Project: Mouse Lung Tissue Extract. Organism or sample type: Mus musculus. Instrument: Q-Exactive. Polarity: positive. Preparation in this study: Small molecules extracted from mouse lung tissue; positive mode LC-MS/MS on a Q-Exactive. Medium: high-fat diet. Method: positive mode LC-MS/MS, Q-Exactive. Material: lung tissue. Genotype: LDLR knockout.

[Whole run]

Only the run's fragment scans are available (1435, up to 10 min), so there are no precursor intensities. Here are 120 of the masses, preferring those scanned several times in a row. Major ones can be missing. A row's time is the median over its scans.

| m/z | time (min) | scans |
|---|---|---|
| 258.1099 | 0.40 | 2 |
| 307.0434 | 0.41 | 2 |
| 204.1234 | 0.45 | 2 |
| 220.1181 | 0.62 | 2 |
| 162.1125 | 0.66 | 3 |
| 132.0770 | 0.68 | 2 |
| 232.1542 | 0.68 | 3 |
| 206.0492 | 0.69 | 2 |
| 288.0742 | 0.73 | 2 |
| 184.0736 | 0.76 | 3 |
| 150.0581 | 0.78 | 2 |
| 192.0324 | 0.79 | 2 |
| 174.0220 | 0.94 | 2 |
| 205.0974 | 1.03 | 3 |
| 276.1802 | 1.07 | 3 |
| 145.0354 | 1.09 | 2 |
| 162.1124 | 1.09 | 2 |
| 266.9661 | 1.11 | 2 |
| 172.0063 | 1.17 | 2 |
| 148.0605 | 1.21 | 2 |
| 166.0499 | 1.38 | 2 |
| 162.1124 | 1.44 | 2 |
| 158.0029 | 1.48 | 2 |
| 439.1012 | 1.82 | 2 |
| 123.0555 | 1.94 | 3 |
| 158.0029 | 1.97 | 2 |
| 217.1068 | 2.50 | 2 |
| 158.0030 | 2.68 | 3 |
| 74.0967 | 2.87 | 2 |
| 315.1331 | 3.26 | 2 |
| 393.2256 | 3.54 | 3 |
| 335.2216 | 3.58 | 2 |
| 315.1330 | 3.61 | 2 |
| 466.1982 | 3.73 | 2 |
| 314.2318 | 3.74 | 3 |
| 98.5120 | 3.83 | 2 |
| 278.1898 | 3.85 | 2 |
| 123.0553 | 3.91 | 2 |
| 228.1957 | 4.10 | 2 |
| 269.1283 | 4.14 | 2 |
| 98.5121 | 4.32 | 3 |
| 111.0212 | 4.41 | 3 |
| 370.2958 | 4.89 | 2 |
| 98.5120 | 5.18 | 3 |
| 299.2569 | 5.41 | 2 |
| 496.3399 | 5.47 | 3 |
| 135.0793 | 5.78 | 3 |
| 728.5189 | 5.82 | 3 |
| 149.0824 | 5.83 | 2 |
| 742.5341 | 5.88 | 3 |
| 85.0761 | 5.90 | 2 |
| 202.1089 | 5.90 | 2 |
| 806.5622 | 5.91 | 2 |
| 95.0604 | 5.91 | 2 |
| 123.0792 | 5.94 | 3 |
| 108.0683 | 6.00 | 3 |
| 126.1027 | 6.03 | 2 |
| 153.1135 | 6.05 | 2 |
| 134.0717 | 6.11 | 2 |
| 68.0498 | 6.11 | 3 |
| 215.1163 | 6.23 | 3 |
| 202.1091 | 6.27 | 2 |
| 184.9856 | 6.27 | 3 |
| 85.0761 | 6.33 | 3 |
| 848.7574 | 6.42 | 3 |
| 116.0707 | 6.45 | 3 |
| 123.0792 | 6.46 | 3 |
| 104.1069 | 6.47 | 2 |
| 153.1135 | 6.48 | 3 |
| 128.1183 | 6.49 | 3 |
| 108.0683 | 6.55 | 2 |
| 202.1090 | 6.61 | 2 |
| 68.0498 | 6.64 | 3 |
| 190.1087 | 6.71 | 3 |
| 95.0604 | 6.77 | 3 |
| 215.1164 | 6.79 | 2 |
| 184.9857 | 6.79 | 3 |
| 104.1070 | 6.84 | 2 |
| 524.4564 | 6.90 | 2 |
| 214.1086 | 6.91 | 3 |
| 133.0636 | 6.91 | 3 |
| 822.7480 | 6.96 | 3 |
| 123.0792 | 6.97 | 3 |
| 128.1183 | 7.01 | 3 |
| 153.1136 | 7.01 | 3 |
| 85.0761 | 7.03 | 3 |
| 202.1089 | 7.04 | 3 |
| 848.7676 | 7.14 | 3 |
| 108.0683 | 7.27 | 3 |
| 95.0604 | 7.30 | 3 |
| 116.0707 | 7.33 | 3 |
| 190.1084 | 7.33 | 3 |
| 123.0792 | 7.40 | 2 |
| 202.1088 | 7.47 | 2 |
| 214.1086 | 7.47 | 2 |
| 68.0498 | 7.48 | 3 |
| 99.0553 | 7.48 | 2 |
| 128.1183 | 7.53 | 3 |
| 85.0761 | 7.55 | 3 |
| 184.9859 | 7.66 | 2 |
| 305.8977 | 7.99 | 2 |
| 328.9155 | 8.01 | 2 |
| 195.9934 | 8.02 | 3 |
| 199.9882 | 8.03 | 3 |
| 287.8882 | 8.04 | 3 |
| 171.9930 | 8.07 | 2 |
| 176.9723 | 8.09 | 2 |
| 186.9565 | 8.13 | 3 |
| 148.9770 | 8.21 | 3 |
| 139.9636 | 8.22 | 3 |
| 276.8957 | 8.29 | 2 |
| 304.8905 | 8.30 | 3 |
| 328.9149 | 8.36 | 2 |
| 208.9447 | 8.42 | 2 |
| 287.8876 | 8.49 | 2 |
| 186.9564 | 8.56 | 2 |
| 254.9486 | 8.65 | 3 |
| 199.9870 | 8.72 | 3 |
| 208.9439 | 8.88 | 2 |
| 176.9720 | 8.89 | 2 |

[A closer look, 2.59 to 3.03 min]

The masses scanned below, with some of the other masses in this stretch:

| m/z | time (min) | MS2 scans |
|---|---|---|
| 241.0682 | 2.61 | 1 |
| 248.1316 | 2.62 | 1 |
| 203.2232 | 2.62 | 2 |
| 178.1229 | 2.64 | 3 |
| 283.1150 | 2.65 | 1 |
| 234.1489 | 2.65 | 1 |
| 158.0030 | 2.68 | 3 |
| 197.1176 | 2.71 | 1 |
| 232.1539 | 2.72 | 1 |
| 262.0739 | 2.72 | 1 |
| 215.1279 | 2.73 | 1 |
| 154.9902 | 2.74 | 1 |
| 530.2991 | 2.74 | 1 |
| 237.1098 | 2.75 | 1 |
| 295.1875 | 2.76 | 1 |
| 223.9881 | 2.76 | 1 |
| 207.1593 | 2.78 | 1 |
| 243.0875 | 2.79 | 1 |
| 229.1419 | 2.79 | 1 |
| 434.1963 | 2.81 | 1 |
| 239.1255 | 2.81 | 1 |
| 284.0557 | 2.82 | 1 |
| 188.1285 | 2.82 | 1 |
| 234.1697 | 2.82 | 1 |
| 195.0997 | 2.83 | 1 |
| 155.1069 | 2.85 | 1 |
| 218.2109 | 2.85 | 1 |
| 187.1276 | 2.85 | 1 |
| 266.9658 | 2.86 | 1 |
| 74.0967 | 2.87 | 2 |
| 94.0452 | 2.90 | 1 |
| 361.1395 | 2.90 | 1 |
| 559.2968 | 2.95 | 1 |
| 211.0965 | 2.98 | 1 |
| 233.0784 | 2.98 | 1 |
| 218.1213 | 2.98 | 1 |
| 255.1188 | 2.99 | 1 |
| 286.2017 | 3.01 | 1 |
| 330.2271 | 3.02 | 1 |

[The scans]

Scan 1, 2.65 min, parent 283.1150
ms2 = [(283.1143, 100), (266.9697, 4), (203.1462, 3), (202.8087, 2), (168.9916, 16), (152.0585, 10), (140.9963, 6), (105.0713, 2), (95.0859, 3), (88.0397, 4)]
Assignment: By mass alone: 95.0859 C7H11+, 88.0397 C3H6NO2+.

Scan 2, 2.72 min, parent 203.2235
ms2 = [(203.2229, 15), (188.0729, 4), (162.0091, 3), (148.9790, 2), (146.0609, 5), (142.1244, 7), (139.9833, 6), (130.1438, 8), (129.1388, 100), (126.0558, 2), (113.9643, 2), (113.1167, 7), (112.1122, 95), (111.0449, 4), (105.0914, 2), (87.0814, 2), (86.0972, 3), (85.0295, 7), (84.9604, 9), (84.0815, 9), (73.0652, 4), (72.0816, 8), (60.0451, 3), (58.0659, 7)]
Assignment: [M+H]+ of C10H26N4, probably Spermine, NCCCNCCCCNCCCN. This scan alone may not settle the call.
Structure candidates for C10H26N4 [M+H]+, most likely first: Spermine, NCCCNCCCCNCCCN 87%; other 13%
Assigned peaks: 203.2229 = C10H27N4+ precursor; 129.1388 = C7H17N2+ loss of C3H10N2; 84.0815 = C5H10N+; 72.0816 = C4H10N+; 58.0659 = C3H8N+

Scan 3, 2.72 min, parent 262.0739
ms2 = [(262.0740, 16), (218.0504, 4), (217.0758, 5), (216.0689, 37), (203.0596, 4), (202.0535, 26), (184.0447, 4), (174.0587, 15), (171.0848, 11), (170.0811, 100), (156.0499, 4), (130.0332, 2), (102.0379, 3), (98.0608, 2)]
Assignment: Ion formula probably C10H16NO5S+.
Assigned peaks: 262.0740 = C10H16NO5S+ precursor; 216.0689 = C9H14NO3S+ loss of CH2O2; 202.0535 = C8H12NO3S+ loss of C2H4O2; 174.0587 = C7H12NO2S+ loss of C3H4O3; 170.0811 = C8H12NO3+ loss of C2H4O2S

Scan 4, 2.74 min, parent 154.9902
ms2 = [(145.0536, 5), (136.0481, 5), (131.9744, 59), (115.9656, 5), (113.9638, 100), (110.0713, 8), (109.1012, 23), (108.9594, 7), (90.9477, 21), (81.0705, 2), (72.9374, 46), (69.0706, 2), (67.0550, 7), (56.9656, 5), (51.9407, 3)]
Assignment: Likely inorganic or metal-containing ion.

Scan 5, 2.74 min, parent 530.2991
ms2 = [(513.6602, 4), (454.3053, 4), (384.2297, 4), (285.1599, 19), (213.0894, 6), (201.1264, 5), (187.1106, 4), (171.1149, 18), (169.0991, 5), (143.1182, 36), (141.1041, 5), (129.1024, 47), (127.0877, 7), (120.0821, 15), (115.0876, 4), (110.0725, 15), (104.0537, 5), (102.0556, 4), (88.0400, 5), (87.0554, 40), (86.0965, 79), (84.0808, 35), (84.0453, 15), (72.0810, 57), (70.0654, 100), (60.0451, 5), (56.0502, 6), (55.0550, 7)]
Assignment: By mass alone: 127.0877 C6H11N2O+, 88.0400 C3H6NO2+, 87.0554 C3H7N2O+, 86.0965 C5H12N+, 84.0808 C5H10N+, 84.0453 C4H6NO+, 72.0810 C4H10N+, 70.0654 C4H8N+, 56.0502 C3H6N+, 55.0550 C4H7+. Possible markers: 86.0965 (leucine or isoleucine immonium), 84.0808 (lysine or pipecolate immonium), 70.0654 (proline immonium).

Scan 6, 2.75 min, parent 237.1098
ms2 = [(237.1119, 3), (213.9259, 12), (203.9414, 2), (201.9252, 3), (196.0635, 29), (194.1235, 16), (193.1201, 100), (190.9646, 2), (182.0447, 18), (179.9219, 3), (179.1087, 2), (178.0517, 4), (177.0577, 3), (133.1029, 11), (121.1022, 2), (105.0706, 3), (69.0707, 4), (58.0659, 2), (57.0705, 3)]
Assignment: Composition C11H18NaO4+; not identified further. This scan alone may not settle the call.
Assigned peaks: 237.1119 = C11H18NaO4+ precursor; 193.1201 = C10H18NaO2+ loss of CO2

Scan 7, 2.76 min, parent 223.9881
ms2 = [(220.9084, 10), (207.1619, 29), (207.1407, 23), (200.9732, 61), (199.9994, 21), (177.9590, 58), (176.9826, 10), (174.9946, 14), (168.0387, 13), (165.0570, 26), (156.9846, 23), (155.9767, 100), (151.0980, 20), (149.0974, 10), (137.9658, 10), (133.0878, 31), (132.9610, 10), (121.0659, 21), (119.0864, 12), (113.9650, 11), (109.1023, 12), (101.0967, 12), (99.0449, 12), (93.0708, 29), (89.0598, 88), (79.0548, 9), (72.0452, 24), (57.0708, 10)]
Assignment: Likely inorganic or metal-containing ion. This scan alone may not settle the call.

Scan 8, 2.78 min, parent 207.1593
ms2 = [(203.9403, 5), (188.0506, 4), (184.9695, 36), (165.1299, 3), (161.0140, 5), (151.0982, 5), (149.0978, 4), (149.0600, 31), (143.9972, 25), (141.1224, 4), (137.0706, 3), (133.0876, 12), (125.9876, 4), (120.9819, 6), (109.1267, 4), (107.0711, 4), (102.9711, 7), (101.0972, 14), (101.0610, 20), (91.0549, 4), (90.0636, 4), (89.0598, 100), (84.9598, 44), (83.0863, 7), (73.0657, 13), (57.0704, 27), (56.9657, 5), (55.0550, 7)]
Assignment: [M+H]+ of C10H22O4, probably Triethylene glycol monobutyl ether, CCCCOCCOCCOCCO.

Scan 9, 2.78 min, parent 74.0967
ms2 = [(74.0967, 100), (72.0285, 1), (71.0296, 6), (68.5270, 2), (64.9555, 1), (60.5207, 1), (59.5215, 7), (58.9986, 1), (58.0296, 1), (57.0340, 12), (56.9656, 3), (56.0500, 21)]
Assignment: Ion formula probably C4H12N+. This scan alone may not settle the call.

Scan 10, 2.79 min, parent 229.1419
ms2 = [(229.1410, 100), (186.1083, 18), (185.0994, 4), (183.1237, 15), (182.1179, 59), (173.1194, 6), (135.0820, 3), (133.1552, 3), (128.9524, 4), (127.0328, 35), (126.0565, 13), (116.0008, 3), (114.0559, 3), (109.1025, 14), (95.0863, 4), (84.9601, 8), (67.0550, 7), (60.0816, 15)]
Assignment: Elutes with scan 8, and the two masses fit one molecule, C10H22O4, as [M+H]+ there and [M+Na]+ here. The ion is then C10H22NaO4+.

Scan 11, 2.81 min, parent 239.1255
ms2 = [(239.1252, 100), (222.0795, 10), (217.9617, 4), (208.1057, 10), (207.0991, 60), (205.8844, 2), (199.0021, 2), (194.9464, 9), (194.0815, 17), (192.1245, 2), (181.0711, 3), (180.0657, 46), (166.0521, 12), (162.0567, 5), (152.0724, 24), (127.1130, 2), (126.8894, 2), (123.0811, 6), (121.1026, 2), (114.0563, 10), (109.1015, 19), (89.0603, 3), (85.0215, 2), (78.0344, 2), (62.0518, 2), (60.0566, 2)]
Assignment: C11H20NaO4+; most likely C11H20O4 as [M+Na]+. No structure assigned.

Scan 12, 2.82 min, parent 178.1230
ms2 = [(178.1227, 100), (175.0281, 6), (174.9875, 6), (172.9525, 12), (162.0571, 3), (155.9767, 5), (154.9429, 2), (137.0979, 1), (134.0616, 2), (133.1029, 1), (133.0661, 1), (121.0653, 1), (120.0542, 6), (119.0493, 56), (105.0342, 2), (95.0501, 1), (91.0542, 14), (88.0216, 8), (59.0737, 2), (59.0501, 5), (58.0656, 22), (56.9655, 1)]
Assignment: Composition C11H16NO+; not identified further. This scan alone may not settle the call.
Structure candidates for C11H16NO [M]+, most likely first: (2-formylphenyl)methyl-trimethylazanium, C[N+](C)(C)Cc1ccccc1C=O 25%; (3-formylphenyl)methyl-trimethylazanium, C[N+](C)(C)Cc1cccc(C=O)c1 20%; trimethyl(phenacyl)azanium, C[N+](C)(C)CC(=O)c1ccccc1 9%; other 46%
Assigned peaks: 178.1227 = C11H16NO+ precursor; 119.0493 = C8H7O+ loss of C3H9N; 91.0542 = C7H7+ loss of C4H9NO; 59.0501 = C3H7O+; 58.0656 = C3H8N+

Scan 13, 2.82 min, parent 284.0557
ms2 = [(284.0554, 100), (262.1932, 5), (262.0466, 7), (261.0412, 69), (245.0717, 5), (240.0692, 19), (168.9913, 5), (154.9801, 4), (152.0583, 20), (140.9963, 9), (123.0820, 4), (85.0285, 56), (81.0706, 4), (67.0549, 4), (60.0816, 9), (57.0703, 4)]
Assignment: Ion formula probably C10H15NNaO5S+. This ion alone may not settle the call.

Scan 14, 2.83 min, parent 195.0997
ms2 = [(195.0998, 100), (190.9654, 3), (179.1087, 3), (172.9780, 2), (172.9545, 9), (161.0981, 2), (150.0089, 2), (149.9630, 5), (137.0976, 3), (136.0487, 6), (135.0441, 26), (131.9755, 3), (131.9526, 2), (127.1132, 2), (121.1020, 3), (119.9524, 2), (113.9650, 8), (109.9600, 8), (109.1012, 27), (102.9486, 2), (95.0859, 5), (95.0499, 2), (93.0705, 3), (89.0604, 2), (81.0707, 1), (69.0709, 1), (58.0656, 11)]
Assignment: By mass alone: 109.1012 C8H13+, 95.0859 C7H11+, 89.0604 C4H9O2+, 81.0707 C6H9+, 69.0709 C5H9+, 58.0656 C3H8N+.

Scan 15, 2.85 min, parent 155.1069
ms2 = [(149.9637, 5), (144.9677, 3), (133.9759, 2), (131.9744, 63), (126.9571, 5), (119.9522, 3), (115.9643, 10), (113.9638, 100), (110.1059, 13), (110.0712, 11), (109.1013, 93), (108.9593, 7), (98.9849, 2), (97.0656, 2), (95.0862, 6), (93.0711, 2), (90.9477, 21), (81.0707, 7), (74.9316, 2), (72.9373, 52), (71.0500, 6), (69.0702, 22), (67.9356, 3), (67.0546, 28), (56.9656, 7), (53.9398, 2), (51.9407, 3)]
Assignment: C9H15O2+; most likely C9H14O2 as [M+H]+. No structure assigned. Much of the strong signal is not assigned to this ion.

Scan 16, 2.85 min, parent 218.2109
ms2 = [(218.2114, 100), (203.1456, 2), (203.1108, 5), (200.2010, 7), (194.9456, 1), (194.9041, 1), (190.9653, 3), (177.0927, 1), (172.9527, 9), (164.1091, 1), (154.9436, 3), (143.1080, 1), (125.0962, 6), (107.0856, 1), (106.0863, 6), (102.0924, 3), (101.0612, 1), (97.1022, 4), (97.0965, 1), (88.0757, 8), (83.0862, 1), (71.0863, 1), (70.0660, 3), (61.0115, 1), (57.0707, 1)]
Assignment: Composition C12H28NO2+; not identified further. Likely class: Fatty Acyls.
Assigned peaks: 218.2114 = C12H28NO2+ precursor; 200.2010 = C12H26NO+ loss of H2O; 107.0856 = C8H11+; 97.1022 = C7H13+; 83.0862 = C6H11+; 71.0863 = C5H11+; 57.0707 = C4H9+

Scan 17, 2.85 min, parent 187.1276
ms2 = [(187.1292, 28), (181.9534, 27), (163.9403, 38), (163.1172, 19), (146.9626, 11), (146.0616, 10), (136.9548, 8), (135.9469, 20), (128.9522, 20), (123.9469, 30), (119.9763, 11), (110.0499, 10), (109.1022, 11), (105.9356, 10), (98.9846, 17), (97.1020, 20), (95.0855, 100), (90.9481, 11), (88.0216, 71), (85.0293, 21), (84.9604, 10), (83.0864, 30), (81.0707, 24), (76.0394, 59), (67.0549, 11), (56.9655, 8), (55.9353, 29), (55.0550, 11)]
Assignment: Ion formula probably C9H19N2S+. The call may need more than this one scan.

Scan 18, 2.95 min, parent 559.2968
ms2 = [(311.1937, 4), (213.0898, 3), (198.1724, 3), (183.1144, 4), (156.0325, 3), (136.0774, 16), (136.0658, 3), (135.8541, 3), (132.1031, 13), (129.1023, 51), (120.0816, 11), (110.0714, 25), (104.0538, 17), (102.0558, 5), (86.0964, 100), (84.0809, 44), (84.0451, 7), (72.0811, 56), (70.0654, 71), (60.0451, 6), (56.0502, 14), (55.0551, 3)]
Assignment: By mass alone: 132.1031 C6H14NO2+, 120.0816 C8H10N+, 86.0964 C5H12N+, 84.0809 C5H10N+, 84.0451 C4H6NO+, 72.0811 C4H10N+, 70.0654 C4H8N+, 60.0451 C2H6NO+, 56.0502 C3H6N+. Possible markers: 86.0964 (leucine or isoleucine immonium), 84.0809 (lysine or pipecolate immonium), 70.0654 (proline immonium).

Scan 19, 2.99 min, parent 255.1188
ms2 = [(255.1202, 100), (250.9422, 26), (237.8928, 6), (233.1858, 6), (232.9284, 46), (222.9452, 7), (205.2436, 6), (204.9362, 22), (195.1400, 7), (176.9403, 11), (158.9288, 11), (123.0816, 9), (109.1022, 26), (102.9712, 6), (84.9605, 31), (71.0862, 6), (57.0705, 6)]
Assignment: Likely inorganic or metal-containing ion.

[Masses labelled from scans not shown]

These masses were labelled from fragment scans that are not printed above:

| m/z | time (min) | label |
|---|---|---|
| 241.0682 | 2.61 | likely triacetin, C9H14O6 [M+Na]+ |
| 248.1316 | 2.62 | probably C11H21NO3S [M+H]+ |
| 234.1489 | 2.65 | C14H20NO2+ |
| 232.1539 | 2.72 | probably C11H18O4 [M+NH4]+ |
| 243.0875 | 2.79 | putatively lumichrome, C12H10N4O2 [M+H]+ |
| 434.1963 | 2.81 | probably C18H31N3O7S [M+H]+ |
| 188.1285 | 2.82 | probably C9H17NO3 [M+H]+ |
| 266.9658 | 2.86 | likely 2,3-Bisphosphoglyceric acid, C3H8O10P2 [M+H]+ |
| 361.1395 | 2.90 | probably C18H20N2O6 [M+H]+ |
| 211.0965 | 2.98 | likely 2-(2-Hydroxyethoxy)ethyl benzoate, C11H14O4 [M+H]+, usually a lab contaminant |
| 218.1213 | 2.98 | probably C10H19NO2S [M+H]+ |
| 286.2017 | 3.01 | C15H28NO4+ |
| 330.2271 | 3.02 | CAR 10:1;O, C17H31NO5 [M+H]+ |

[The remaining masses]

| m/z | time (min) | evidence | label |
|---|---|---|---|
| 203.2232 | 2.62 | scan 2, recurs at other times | likely Spermine, C10H26N4 [M+H]+ (perhaps background, or a peak's tail) |
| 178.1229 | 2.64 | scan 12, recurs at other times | probably C11H16NO+ (perhaps background, or a peak's tail) |
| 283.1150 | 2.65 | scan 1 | unassigned |
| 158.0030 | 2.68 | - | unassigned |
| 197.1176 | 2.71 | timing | probably [M+H-H2O]+ of the molecule that gives 232.1539 (C11H18O4) |
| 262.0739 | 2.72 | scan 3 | tentatively C10H16NO5S+ |
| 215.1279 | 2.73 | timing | probably [M+H]+ of the molecule that gives 232.1539 (C11H18O4) |
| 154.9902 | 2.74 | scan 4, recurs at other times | probably an inorganic or metal-containing ion (perhaps background, or a peak's tail) |
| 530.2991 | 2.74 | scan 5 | unassigned |
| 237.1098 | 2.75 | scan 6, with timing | probably [M+Na]+ of the molecule that gives 232.1539 (C11H18O4) |
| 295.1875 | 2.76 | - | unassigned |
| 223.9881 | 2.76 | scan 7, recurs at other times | probably an inorganic or metal-containing ion (perhaps background, or a peak's tail) |
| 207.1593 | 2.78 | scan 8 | likely Triethylene glycol monobutyl ether, C10H22O4 [M+H]+, usually a lab contaminant |
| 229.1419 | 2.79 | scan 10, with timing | probably [M+Na]+ of the molecule that gives 207.1593 (likely Triethylene glycol monobutyl ether), usually a lab contaminant |
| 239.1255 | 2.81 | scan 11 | probably C11H20O4 [M+Na]+ |
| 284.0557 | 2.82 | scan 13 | tentatively C10H15NNaO5S+ |
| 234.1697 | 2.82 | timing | probably [M+NH4]+ of the molecule that gives 239.1255 (C11H20O4) |
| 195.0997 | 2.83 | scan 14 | unassigned |
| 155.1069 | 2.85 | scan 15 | probably C9H14O2 [M+H]+ (the spectrum may be mixed) |
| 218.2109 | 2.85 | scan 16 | C12H28NO2+ |
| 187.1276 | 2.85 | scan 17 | tentatively C9H19N2S+ |
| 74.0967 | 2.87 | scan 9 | tentatively C4H12N+ |
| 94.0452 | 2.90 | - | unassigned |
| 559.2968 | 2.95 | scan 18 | unassigned |
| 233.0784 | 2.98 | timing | probably [M+Na]+ of the molecule that gives 211.0965 (likely 2-(2-Hydroxyethoxy)ethyl benzoate), usually a lab contaminant |
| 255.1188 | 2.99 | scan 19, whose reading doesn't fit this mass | unassigned |

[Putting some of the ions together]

- At 2.72 min, 4 masses probably come from one molecule, C11H18O4: 232.1539 [M+NH4]+, 215.1279 [M+H]+, 237.1098 [M+Na]+ and 197.1176 [M+H-H2O]+.
- At 2.78 min, 2 masses probably come from one molecule, likely Triethylene glycol monobutyl ether (C10H22O4), usually a lab contaminant: 207.1593 [M+H]+ and 229.1419 [M+Na]+.
- At 2.81 min, 2 masses probably come from one molecule, C11H20O4: 239.1255 [M+Na]+ and 234.1697 [M+NH4]+.
- At 2.98 min, 2 masses probably come from one molecule, likely 2-(2-Hydroxyethoxy)ethyl benzoate (C11H14O4), usually a lab contaminant: 211.0965 [M+H]+ and 233.0784 [M+Na]+.